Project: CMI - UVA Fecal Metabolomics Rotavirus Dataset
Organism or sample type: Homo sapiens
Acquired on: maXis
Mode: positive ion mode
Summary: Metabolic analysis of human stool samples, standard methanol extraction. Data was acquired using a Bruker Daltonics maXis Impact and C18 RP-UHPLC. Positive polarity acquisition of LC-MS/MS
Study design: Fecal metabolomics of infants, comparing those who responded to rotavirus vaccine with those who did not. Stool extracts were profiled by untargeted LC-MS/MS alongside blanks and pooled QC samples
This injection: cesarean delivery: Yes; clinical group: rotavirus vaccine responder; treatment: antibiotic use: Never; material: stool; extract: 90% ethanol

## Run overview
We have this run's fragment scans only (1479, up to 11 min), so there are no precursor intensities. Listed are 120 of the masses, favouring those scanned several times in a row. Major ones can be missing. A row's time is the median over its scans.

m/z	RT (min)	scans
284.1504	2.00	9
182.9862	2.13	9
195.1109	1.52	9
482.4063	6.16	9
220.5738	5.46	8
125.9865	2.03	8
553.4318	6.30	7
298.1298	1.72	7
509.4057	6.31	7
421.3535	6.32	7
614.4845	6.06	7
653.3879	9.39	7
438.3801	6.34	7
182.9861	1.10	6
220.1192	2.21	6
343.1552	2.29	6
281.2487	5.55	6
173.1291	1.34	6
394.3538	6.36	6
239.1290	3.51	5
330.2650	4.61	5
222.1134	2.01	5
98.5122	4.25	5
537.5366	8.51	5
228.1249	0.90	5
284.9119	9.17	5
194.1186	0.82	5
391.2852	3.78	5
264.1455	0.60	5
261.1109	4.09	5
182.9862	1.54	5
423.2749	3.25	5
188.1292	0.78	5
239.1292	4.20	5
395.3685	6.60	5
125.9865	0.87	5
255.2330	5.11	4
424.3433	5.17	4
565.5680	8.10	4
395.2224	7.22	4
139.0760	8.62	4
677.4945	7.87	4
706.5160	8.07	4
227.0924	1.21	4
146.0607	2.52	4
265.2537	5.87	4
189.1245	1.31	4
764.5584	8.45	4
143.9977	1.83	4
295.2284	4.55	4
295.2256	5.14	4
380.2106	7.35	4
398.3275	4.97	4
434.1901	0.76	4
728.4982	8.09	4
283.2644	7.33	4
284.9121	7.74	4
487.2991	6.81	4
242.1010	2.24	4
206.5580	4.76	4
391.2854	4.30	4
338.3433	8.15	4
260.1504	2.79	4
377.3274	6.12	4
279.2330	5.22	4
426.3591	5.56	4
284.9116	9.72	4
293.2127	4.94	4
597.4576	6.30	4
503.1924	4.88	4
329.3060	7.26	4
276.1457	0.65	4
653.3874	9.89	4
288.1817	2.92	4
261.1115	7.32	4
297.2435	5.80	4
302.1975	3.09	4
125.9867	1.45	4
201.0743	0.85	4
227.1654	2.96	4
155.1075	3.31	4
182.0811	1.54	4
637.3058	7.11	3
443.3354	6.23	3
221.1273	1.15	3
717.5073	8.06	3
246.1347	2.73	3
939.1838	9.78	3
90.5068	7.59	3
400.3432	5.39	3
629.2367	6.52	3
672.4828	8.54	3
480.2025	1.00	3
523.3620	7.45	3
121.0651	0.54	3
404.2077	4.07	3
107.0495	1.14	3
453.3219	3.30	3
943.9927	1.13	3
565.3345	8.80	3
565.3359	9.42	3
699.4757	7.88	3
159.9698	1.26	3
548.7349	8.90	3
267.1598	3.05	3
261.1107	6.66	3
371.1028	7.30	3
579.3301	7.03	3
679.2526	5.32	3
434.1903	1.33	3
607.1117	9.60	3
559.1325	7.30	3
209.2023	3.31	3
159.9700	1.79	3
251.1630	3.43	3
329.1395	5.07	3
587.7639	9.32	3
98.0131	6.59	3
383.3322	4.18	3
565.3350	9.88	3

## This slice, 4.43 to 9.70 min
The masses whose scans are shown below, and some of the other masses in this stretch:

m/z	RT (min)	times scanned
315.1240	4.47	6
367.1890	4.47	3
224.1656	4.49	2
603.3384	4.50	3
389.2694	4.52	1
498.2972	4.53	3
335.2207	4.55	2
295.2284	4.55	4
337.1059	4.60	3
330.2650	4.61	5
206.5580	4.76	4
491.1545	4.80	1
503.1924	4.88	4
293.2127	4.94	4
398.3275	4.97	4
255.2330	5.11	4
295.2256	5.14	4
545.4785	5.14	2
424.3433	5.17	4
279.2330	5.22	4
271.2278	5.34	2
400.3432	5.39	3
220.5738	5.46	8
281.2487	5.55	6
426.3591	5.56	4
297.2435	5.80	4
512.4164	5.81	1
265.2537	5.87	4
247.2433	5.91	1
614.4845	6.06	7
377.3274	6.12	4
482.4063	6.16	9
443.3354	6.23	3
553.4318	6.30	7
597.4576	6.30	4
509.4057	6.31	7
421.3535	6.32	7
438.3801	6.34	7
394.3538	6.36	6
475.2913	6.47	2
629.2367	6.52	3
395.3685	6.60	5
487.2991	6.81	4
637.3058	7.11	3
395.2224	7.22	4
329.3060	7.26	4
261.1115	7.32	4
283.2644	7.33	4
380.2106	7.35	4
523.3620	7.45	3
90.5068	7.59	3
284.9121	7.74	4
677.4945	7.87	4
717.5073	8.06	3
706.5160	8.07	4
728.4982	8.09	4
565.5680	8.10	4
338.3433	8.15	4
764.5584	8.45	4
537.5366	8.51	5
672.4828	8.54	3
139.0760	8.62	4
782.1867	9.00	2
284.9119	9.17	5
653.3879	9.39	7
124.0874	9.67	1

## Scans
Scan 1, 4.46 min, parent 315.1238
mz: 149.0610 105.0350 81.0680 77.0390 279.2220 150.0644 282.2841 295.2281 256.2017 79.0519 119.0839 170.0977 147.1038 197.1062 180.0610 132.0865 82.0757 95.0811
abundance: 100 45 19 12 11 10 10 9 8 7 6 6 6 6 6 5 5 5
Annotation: Likely Diethylene glycol dibenzoate, O=C(OCCOCCOC(=O)c1ccccc1)c1ccccc1 or a close isomer (C18H18O5, [M+H]+).
Annotated peaks: 77.0390: C6H5+; 149.0610: C9H9O2+
Chance of each structure for C18H18O5 [M+H]+: Diethylene glycol dibenzoate, O=C(OCCOCCOC(=O)c1ccccc1)c1ccccc1 0.45; not listed 0.55

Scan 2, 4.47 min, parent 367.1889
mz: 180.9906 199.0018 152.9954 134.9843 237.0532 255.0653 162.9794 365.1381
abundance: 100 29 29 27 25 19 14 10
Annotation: Ion C16H32O7P+, likely [M+H]+ of C16H31O7P; structure open. Likely class: Organic phosphonic acids and derivatives.
Annotated peaks: 134.9843: C3H4O4P+; 152.9954: C3H6O5P+; 162.9794: C4H4O5P+; 180.9906: C4H6O6P+; 199.0018: C4H8O7P+; 237.0532: C8H14O6P+
Chance of each structure for C16H31O7P [M+H]+: CCCCOC(=O)CC(C(=O)O)P(=O)(OCCCC)OCCCC (in silico) 0.07; CCCCOC(=O)CC(C(=O)OCCCC)P(=O)(OCC)OCC (in silico) 0.05; not listed 0.88

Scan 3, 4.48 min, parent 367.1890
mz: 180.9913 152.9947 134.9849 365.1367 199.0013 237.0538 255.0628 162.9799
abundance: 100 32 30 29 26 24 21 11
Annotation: Ion C16H32O7P+, likely [M+H]+ of C16H31O7P; structure open.
Annotated peaks: 134.9849: C3H4O4P+; 152.9947: C3H6O5P+; 162.9799: C4H4O5P+; 199.0013: C4H8O7P+; 237.0538: C8H14O6P+; 255.0628: C8H16O7P+

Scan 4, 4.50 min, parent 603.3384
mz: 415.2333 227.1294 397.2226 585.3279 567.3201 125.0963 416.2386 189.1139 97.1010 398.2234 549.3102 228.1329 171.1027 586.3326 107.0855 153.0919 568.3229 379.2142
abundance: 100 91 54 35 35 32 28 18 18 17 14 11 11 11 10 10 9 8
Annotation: Best ion formula, uncertain: C30H51O12+.
Annotated peaks: 97.1010: C7H13+; 107.0855: C8H11+; 125.0963: C8H13O+; 153.0919: C9H13O2+; 171.1027: C9H15O3+; 227.1294: C12H19O4+; 397.2226: C21H33O7+; 415.2333: C21H35O8+; 567.3201: C30H47O10+ (2 H2O lost); 585.3279: C30H49O11+ (H2O lost)

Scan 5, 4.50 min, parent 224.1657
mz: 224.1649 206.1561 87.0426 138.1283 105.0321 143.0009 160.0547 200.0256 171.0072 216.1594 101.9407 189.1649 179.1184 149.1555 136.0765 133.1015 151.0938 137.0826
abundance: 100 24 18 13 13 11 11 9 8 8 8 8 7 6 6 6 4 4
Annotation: Composition C13H22NO2+; not identified further. A better scan would help confirm this.

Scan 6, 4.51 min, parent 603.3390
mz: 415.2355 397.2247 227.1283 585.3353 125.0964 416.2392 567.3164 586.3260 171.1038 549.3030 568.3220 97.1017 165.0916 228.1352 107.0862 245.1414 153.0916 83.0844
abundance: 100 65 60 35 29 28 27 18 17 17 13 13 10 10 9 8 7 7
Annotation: Best ion formula, uncertain: C30H51O12+.
Annotated peaks: 97.1017: C7H13+; 107.0862: C8H11+; 125.0964: C8H13O+; 153.0916: C9H13O2+; 165.0916: C10H13O2+; 227.1283: C12H19O4+; 397.2247: C21H33O7+; 415.2355: C21H35O8+

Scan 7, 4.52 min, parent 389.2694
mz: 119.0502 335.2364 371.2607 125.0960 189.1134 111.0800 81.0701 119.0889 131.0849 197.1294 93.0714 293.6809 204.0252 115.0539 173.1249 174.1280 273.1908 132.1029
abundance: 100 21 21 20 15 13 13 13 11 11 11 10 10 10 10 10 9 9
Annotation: Best ion formula, uncertain: C24H37O4+.
Annotated peaks: 81.0701: C6H9+; 111.0800: C7H11O+; 115.0539: C9H7+; 119.0502: C8H7O+; 125.0960: C8H13O+; 189.1134: C9H17O4+
Chance of each structure for C24H36O4 [M+H]+: 3,12-Diketocholanic acid, CC(CCC(=O)O)C1CCC2C3CCC4CC(=O)CCC4(C)C3CC(=O)C12C 0.11; 9(11),(5beta)-Cholenic acid-3alpha-ol-12-one, CC(CCC(=O)O)C1CCC2C3CCC4CC(O)CCC4(C)C3=CC(=O)C12C 0.08; 3beta-Hydroxy-11-oxo-5beta-chol-8-en-24-oic Acid, CC(CCC(=O)O)C1CCC2C3=C(C(=O)CC21C)C1(C)CCC(O)CC1CC3 0.05; not listed 0.76

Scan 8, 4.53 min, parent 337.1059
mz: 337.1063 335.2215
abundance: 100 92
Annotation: Composition C18H18NaO5+; not identified further. Another ion of the same compound would help confirm this.

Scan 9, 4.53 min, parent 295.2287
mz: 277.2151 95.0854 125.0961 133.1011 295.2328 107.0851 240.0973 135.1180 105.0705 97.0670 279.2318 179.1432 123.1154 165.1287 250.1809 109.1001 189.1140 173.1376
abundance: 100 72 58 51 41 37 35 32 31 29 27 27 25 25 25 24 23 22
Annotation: Composition C18H31O3+; not identified further.

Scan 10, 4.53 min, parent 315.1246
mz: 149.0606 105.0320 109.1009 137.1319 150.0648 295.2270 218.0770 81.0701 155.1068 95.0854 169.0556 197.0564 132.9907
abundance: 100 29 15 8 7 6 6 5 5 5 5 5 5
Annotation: [M+H]+ of C18H18O5; best candidate, uncertain: Diethylene glycol dibenzoate, O=C(OCCOCCOC(=O)c1ccccc1)c1ccccc1. A better scan would help confirm this.
Annotated peaks: 81.0701: C6H9+; 95.0854: C7H11+; 109.1009: C8H13+; 149.0606: C9H9O2+
Chance of each structure for C18H18O5 [M+H]+: Diethylene glycol dibenzoate, O=C(OCCOCCOC(=O)c1ccccc1)c1ccccc1 0.58; not listed 0.42

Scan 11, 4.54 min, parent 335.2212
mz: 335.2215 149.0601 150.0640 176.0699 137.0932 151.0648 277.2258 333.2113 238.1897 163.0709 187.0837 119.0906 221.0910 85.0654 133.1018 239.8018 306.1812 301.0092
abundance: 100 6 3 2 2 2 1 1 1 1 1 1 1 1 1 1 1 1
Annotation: Best ion formula, uncertain: C18H32NaO4+. A better scan would help confirm this.

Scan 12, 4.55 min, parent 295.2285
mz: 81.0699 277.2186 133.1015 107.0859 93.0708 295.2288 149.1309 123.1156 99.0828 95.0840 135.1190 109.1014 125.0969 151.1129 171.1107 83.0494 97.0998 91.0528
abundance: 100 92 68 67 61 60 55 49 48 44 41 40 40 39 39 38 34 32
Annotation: Composition C18H31O3+; not identified further.

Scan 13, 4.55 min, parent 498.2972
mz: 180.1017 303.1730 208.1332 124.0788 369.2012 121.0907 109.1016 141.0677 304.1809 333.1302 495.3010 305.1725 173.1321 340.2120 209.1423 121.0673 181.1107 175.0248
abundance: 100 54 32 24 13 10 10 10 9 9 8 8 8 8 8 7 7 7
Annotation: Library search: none. Formula: undetermined. Low-mass fragments fit 109.1016 C8H13+.

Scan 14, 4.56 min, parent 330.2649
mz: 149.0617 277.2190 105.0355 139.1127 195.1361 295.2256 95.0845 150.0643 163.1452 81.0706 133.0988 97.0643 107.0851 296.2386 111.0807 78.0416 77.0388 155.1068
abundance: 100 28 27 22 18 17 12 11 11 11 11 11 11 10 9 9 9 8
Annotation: Best ion formula, uncertain: C18H36NO4+. Some main peaks are unassigned, so the spectrum may be mixed.

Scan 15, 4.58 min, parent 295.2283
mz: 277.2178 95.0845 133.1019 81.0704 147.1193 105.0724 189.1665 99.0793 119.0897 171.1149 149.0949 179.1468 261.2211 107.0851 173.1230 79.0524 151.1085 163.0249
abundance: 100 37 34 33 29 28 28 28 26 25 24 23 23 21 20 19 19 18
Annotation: Composition C18H31O3+; not identified further. Some main peaks are unassigned, so the spectrum may be mixed.

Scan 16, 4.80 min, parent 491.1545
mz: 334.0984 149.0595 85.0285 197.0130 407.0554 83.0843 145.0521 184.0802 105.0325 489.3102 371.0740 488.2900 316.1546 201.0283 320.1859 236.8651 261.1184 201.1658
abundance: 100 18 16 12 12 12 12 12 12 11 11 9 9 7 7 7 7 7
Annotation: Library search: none. Formula: undetermined. Low-mass fragments fit 85.0285 C4H5O2+.

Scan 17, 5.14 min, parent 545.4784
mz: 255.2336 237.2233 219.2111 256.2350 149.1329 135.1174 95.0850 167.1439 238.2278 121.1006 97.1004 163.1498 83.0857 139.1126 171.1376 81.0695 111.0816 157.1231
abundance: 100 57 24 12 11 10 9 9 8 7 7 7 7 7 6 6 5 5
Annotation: Composition C32H65O6+; not identified further. Likely class: Fatty Acyls.
Annotated peaks: 81.0695: C6H9+; 83.0857: C6H11+; 95.0850: C7H11+; 111.0816: C7H11O+; 121.1006: C9H13+; 135.1174: C10H15+; 139.1126: C9H15O+; 149.1329: C11H17+; 157.1231: C9H17O2+; 167.1439: C11H19O+; 171.1376: C10H19O2+; 219.2111: C16H27+; 255.2336: C16H31O2+

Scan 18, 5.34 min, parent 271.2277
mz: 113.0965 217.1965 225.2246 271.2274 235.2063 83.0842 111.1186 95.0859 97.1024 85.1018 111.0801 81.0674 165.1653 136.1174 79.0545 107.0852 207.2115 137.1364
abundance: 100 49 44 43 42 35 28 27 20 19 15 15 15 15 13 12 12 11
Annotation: Ion C16H31O3+, likely [M+H]+ of C16H30O3; structure open.
Annotated peaks: 79.0545: C6H7+; 85.1018: C6H13+; 95.0859: C7H11+; 97.1024: C7H13+; 107.0852: C8H11+; 111.0801: C7H11O+; 113.0965: C7H13O+; 165.1653: C12H21+; 207.2115: C15H27+ (CH2O2 + H2O lost); 217.1965: C16H25+ (3 H2O lost); 235.2063: C16H27O+ (2 H2O lost); 271.2274: C16H31O3+ precursor
Chance of each structure for C16H30O3 [M+H]+: 10-keto palmitic acid, CCCCCCC(=O)CCCCCCCCC(=O)O 0.26; not listed 0.74

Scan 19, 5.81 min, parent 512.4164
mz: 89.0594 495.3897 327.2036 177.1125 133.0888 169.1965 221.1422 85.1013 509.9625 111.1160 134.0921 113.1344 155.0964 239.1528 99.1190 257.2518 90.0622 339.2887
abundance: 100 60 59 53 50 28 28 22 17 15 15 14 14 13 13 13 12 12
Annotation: Composition C26H58NO8+; not identified further. Likely class: Organooxygen compounds.
Annotated peaks: 85.1013: C6H13+; 89.0594: C4H9O2+; 169.1965: C12H25+; 177.1125: C8H17O4+; 221.1422: C13H19NO2+•; 239.1528: C13H21NO3+•; 327.2036: C14H31O8+; 495.3897: C26H55O8+ (NH3 lost)

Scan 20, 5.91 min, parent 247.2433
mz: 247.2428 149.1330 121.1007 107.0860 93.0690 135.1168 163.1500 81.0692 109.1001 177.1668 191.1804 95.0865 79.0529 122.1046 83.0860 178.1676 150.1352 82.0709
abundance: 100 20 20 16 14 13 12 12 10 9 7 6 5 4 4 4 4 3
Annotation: Composition C18H31+; not identified further. Another ion of the same compound would help confirm this.
Annotated peaks: 81.0692: C6H9+; 83.0860: C6H11+; 95.0865: C7H11+; 107.0860: C8H11+; 121.1007: C9H13+; 135.1168: C10H15+; 149.1330: C11H17+ (C7H14 lost); 191.1804: C14H23+ (C4H8 lost); 247.2428: C18H31+ precursor

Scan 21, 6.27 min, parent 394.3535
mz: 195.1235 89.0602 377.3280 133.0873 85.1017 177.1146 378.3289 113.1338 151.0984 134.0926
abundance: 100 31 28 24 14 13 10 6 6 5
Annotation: Ion C21H48NO5+, likely [M+NH4]+ of C21H44O5; structure open. Likely class: Organooxygen compounds.
Annotated peaks: 85.1017: C6H13+; 113.1338: C8H17+; 195.1235: C8H19O5+; 377.3280: C21H45O5+ (NH3 lost)
Chance of each structure for C21H44O5 [M+NH4]+: 2-[2-[2-(2-tridecoxyethoxy)ethoxy]ethoxy]ethanol, CCCCCCCCCCCCCOCCOCCOCCOCCO 0.25; 2-[2-[2-[2-(11-methyldodecoxy)ethoxy]ethoxy]ethoxy]ethanol, CC(C)CCCCCCCCCCOCCOCCOCCOCCO 0.03; not listed 0.72

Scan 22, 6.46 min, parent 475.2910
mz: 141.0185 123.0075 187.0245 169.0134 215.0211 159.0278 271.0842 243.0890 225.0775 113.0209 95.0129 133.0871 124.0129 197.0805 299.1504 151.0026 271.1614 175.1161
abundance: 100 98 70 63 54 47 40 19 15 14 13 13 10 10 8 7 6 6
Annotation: Ion C24H43O9+, likely [M+H]+ of C24H42O9; structure open.
Annotated peaks: 95.0129: C5H3O2+; 133.0871: C6H13O3+; 141.0185: C6H5O4+; 169.0134: C7H5O5+; 187.0245: C7H7O6+; 225.0775: C11H13O5+; 299.1504: C15H23O6+
Chance of each structure for C24H42O9 [M+H]+: CCCCOC(=O)CC(C(=O)OCCCC)C(C(=O)OCCCC)C(O)C(=O)OCCCC (in silico) 0.15; not listed 0.85

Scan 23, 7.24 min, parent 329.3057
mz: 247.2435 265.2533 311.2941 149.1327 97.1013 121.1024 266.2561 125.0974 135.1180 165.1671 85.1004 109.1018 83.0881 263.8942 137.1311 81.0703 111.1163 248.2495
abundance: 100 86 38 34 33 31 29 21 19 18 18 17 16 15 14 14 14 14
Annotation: Ion C20H41O3+, likely [M+H]+ of C20H40O3; structure open.
Annotated peaks: 81.0703: C6H9+; 97.1013: C7H13+; 109.1018: C8H13+; 111.1163: C8H15+; 121.1024: C9H13+; 125.0974: C8H13O+; 135.1180: C10H15+; 149.1327: C11H17+; 247.2435: C18H31+; 265.2533: C18H33O+
Chance of each structure for C20H40O3 [M+H]+: ethyl 12-hydroxyoctadecanoate, CCCCCCC(O)CCCCCCCCCCC(=O)OCC 0.09; ethyl 10-hydroxyoctadecanoate, CCCCCCCCC(O)CCCCCCCCC(=O)OCC 0.07; ethyl 9-hydroxyoctadecanoate, CCCCCCCCCC(O)CCCCCCCC(=O)OCC 0.06; not listed 0.78

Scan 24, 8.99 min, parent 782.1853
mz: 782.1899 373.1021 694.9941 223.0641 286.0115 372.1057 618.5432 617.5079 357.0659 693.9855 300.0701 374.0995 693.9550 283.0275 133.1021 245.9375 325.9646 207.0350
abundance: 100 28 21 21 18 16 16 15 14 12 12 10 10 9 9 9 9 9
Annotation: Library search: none. Formula: undetermined. Low-mass fragments fit 133.1021 C10H13+.

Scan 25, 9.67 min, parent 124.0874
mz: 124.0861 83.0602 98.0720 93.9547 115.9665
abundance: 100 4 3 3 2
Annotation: Composition C6H10N3+; not identified further.
Annotated peaks: 83.0602: C4H7N2+ (C2H3N lost); 98.0720: C4H8N3+ (C2H2 lost); 124.0861: C6H10N3+ precursor

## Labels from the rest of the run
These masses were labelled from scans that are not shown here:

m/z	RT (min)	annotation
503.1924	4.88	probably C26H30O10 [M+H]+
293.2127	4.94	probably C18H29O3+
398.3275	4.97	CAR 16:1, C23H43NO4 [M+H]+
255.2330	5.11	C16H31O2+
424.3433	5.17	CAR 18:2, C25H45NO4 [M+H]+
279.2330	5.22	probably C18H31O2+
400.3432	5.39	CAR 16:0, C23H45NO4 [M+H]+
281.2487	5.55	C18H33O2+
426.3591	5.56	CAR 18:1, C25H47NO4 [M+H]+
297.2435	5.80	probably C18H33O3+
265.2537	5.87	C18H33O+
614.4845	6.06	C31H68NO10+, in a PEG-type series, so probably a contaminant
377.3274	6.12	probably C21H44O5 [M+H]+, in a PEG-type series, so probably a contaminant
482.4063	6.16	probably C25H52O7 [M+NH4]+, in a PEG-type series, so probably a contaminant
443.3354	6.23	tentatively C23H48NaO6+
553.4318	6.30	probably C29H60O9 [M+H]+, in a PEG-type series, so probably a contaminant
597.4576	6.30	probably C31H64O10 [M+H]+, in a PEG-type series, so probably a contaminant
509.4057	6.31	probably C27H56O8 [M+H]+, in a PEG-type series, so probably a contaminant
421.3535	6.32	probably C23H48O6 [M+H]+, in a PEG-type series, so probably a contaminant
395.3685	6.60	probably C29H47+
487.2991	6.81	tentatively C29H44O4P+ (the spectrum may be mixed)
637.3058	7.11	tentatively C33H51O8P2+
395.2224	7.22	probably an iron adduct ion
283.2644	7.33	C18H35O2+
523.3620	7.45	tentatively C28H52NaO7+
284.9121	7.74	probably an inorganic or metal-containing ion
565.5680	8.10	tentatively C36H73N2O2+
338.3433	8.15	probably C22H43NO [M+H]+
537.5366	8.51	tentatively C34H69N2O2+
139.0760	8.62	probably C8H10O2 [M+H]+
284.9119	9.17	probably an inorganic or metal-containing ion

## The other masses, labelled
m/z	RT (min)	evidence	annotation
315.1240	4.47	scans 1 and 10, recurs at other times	likely Diethylene glycol dibenzoate or an isomer, C18H18O5 [M+H]+, usually a lab contaminant (perhaps background, or a peak's tail)
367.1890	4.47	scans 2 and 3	probably C16H31O7P [M+H]+
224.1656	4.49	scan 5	probably C13H22NO2+
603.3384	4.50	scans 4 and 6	tentatively C30H51O12+
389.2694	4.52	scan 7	tentatively C24H37O4+
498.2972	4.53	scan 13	unassigned
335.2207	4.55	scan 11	tentatively C18H32NaO4+
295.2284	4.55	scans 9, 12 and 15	probably C18H31O3+
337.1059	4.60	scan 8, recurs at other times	probably C18H18NaO5+ (perhaps background, or a peak's tail)
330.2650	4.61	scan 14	tentatively C18H36NO4+ (the spectrum may be mixed)
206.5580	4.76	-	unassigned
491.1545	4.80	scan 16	unassigned
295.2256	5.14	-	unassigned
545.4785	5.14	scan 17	C32H65O6+
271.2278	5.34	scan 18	probably C16H30O3 [M+H]+
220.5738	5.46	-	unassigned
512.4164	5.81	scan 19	C26H58NO8+
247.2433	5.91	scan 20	probably C18H31+
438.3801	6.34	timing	probably [M+NH4]+ of the molecule that gives 421.3535 (C23H48O6), in a PEG-type series, so probably a contaminant
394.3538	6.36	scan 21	probably C21H44O5 [M+NH4]+, in a PEG-type series, so probably a contaminant
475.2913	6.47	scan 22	probably C24H42O9 [M+H]+
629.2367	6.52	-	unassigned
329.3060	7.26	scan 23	probably C20H40O3 [M+H]+
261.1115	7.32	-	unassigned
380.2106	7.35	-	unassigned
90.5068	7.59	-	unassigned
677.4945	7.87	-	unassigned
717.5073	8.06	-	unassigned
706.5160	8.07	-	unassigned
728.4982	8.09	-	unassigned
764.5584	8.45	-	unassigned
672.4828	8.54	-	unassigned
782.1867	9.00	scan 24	unassigned
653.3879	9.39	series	likely a PEG-type polymer or detergent, one of a series with steps of C2H4O
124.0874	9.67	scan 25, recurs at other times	C6H10N3+ (perhaps background, or a peak's tail)

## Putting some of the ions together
- At 6.32 min, 2 masses probably come from one molecule, C23H48O6, in a PEG-type series, so probably a contaminant: 421.3535 [M+H]+ and 438.3801 [M+NH4]+.